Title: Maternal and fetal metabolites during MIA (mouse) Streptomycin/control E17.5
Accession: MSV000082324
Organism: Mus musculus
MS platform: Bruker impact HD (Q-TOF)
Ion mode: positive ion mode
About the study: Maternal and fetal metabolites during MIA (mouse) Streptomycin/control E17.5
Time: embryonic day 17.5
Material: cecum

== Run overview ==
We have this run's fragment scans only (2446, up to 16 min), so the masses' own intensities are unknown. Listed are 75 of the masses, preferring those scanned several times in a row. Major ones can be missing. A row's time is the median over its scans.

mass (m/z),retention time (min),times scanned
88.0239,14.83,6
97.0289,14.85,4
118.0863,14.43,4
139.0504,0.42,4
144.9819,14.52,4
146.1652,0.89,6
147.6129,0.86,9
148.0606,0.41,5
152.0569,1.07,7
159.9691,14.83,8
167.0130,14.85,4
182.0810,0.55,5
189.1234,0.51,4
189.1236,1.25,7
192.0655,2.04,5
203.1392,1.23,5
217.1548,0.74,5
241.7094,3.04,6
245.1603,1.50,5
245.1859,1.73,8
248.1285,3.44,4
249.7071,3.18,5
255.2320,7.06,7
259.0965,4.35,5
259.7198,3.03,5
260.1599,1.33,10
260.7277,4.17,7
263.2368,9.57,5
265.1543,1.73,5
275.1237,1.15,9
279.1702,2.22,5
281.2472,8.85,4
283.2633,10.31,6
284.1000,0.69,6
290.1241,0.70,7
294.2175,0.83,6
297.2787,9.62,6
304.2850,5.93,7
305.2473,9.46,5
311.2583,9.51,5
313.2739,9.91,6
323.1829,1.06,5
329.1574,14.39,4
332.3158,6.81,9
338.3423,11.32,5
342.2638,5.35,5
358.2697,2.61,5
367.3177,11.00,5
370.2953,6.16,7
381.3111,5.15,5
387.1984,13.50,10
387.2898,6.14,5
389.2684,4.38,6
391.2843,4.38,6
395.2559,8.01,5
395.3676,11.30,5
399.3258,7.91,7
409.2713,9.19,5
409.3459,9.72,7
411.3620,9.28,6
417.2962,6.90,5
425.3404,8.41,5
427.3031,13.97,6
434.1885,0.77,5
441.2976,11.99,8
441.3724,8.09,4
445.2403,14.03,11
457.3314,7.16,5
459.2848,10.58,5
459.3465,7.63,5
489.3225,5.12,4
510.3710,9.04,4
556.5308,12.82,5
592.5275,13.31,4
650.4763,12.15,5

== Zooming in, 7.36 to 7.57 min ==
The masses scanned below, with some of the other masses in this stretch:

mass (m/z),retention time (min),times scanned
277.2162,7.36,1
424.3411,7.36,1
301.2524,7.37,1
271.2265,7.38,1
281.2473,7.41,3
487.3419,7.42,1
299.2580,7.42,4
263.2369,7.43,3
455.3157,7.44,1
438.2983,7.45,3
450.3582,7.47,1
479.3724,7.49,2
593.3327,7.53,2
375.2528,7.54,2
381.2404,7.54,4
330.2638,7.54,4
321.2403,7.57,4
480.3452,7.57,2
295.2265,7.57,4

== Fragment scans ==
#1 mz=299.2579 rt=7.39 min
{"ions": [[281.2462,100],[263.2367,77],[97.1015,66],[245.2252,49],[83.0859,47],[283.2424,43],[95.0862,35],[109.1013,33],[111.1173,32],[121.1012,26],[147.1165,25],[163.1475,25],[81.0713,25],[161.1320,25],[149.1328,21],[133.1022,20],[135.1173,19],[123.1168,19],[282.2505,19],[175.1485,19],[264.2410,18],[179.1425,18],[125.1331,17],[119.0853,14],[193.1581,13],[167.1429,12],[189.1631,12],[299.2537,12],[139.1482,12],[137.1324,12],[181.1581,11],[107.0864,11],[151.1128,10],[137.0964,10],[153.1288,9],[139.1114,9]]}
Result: Peaks explained: 263.2367 C18H31O+, 111.1173 C8H15+, 109.1013 C8H13+, 97.1015 C7H13+, 95.0862 C7H11+, 83.0859 C6H11+. The ion is C18H35O3+. (p = 1.00)

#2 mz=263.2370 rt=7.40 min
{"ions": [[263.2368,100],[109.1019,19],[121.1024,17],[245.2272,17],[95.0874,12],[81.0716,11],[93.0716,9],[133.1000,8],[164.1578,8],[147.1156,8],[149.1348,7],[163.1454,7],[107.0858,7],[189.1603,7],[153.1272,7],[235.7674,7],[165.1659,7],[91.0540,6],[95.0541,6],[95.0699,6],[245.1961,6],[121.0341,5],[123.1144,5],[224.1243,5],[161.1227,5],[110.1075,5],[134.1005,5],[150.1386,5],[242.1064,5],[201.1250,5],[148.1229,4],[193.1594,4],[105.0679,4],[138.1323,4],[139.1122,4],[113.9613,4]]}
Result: Peaks explained: 245.2272 C18H29+, 109.1019 C8H13+. The ion is C18H31O+.

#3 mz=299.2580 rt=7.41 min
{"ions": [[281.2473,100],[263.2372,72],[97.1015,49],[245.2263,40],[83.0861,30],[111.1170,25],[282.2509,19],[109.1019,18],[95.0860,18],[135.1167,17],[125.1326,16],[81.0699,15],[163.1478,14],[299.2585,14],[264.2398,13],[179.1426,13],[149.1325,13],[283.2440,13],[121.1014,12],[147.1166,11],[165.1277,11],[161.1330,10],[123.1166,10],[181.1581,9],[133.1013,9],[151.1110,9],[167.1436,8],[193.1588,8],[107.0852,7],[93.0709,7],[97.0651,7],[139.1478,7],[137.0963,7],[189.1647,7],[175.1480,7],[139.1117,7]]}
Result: Assigned product ions: 281.2473 C18H33O2+, 263.2372 C18H31O+, 245.2263 C18H29+, 97.1015 C7H13+. The ion is C18H35O3+. (p = 1.00)

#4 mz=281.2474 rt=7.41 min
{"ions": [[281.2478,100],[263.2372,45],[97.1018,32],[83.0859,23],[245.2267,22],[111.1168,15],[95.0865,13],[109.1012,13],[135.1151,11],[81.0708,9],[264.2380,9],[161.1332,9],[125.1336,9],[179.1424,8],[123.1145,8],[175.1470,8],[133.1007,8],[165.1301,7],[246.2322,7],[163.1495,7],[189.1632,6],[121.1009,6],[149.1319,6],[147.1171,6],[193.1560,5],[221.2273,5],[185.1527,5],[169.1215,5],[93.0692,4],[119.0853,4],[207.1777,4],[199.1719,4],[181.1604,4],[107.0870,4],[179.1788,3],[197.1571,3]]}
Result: The ion is C18H33O2+. This scan alone may not settle the call. (p = 0.97)

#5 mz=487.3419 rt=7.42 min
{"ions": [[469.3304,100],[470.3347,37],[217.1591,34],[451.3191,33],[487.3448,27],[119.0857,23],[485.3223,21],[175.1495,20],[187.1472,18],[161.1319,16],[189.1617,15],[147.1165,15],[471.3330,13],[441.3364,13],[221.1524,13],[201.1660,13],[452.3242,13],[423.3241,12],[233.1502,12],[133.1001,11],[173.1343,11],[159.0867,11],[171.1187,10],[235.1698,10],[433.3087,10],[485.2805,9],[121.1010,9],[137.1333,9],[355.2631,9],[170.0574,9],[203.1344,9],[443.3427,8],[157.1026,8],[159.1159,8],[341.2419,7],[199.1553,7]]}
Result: Assigned ions: 469.3304 C30H45O4+, 217.1591 C15H21O+, 161.1319 C12H17+, 119.0857 C9H11+. The ion is C30H47O5+.

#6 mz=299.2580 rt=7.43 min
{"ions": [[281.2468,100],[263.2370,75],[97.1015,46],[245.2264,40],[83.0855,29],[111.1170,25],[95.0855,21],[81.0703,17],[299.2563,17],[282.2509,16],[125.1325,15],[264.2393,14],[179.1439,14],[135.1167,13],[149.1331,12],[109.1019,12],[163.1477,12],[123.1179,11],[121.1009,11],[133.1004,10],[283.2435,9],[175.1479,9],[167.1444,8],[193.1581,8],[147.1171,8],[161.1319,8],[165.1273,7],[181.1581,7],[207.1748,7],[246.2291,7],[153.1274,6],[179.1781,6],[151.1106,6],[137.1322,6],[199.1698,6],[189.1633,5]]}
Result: Fragments: 281.2468 C18H33O2+, 263.2370 C18H31O+, 245.2264 C18H29+, 111.1170 C8H15+, 97.1015 C7H13+, 83.0855 C6H11+. The ion is C18H35O3+. (p = 1.00)

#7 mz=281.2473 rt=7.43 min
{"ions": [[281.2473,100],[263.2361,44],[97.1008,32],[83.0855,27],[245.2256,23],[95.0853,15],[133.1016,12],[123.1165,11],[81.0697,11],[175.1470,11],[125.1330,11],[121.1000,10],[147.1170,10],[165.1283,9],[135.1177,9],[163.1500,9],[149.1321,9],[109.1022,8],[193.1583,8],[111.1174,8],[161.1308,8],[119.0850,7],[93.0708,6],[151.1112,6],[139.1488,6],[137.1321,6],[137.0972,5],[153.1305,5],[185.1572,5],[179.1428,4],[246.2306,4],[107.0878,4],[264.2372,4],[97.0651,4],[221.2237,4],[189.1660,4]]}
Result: Assigned product ions: 263.2361 C18H31O+, 245.2256 C18H29+, 97.1008 C7H13+, 83.0855 C6H11+. C18H33O2+; most likely C18H32O2 as [M+H]+. No structure assigned. (p = 0.83)

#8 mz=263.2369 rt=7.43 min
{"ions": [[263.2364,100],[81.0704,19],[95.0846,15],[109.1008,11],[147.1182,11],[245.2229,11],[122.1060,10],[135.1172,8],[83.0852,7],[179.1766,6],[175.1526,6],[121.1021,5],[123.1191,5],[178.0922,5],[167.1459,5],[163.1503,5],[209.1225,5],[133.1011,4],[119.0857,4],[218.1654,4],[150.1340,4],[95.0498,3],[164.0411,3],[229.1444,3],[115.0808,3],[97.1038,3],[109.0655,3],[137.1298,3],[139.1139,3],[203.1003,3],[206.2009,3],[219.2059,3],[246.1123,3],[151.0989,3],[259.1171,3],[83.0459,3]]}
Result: Assigned product ions: 135.1172 C10H15+, 121.1021 C9H13+, 109.1008 C8H13+, 95.0846 C7H11+, 83.0852 C6H11+, 81.0704 C6H9+. The ion is C18H31O+.

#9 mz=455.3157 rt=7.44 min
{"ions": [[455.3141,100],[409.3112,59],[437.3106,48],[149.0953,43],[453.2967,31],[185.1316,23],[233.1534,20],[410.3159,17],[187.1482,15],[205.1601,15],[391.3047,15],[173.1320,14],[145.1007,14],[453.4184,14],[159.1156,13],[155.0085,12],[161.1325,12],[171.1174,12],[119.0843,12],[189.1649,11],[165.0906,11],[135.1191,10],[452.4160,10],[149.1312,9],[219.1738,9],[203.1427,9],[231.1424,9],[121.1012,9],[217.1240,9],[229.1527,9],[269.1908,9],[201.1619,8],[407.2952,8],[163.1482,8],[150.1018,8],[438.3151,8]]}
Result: Assigned ions: 409.3112 C28H41O2+, 149.0953 C10H13O+. The ion is C29H43O4+.

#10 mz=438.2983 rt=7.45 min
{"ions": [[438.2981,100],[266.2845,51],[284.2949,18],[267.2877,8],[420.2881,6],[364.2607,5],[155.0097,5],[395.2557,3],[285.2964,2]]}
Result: Assigned product ions: 420.2881 C21H43NO5P+, 364.2607 C18H39NO4P+, 284.2949 C18H38NO+, 266.2845 C18H36N+. C21H44NO6P, [M+H]+: LPE O-16:1 or an isomer (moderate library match).

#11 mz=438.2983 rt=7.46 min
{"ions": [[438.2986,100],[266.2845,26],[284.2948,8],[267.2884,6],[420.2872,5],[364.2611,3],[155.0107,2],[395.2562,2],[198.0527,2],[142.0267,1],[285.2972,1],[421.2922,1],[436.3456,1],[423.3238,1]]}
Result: Fragments: 284.2948 C18H38NO+, 266.2845 C18H36N+. C21H44NO6P, [M+H]+: LPE O-16:1 or an isomer (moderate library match).

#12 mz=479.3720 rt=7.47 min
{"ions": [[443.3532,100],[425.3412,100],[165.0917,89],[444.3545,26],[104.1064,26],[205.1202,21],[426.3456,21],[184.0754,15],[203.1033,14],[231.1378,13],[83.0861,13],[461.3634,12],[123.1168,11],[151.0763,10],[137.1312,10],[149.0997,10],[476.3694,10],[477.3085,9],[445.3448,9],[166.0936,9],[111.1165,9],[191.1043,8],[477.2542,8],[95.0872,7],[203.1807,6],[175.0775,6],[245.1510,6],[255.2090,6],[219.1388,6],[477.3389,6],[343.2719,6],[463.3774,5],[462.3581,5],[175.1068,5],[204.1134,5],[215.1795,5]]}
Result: Tentative composition C29H51O5+. This scan alone may not settle the call. (p = 0.81)

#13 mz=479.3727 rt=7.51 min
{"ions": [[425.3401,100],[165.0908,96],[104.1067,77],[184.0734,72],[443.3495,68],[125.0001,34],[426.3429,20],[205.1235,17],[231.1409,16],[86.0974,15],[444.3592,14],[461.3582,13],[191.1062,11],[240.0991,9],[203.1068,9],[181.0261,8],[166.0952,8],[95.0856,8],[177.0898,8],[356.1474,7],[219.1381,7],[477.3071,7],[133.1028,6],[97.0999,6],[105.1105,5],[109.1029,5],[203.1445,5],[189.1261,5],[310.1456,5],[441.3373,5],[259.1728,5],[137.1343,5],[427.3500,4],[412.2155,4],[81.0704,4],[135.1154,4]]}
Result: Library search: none. Formula: undetermined. Low-mass fragments fit 104.1067 C5H14NO+, 95.0856 C7H11+. Possible markers: 104.1067 (choline).

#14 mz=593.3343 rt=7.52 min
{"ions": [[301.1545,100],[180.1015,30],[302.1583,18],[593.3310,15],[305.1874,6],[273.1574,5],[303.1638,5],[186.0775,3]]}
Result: Fragments: 301.1545 C17H21N2O3+, 180.1015 C10H14NO2+. The ion is C33H45N4O6+. (p = 1.00)

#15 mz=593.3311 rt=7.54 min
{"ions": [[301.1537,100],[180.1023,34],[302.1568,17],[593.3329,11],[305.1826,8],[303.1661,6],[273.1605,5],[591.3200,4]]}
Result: Peaks explained: 305.1826 C12H25N4O5+, 303.1661 C12H23N4O5+, 301.1537 C17H21N2O3+, 180.1023 C10H14NO2+. C33H45N4O6+; most likely C33H44N4O6 as [M+H]+. No structure assigned. (p = 0.98).
Ranked candidates for C33H44N4O6 [M+H]+:
- Urobilinogen, CCC1=C(C)C(Cc2[nH]c(Cc3[nH]c(CC4NC(=O)C(C)=C4CC)c(C)c3CCC(=O)O)c(CCC(=O)O)c2C)NC1=O 0.45
- not listed 0.55

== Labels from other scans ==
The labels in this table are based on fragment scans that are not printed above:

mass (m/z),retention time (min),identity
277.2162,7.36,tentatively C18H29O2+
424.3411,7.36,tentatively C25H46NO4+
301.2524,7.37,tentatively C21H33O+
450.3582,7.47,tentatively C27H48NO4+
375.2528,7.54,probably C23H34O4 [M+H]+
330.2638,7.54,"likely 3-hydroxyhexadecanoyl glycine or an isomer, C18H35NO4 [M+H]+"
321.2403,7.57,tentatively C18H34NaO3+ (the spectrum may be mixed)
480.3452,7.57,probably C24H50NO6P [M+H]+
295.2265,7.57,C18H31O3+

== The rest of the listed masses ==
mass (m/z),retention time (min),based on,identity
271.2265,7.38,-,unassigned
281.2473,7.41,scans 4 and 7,probably C18H32O2 [M+H]+
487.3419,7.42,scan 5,probably C30H47O5+
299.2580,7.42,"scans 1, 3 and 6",C18H35O3+
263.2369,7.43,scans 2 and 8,probably C18H31O+
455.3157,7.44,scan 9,probably C29H43O4+
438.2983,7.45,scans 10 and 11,"tentatively LPE O-16:1 or an isomer, C21H44NO6P [M+H]+"
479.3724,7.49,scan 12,tentatively C29H51O5+
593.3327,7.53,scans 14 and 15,probably C33H44N4O6 [M+H]+
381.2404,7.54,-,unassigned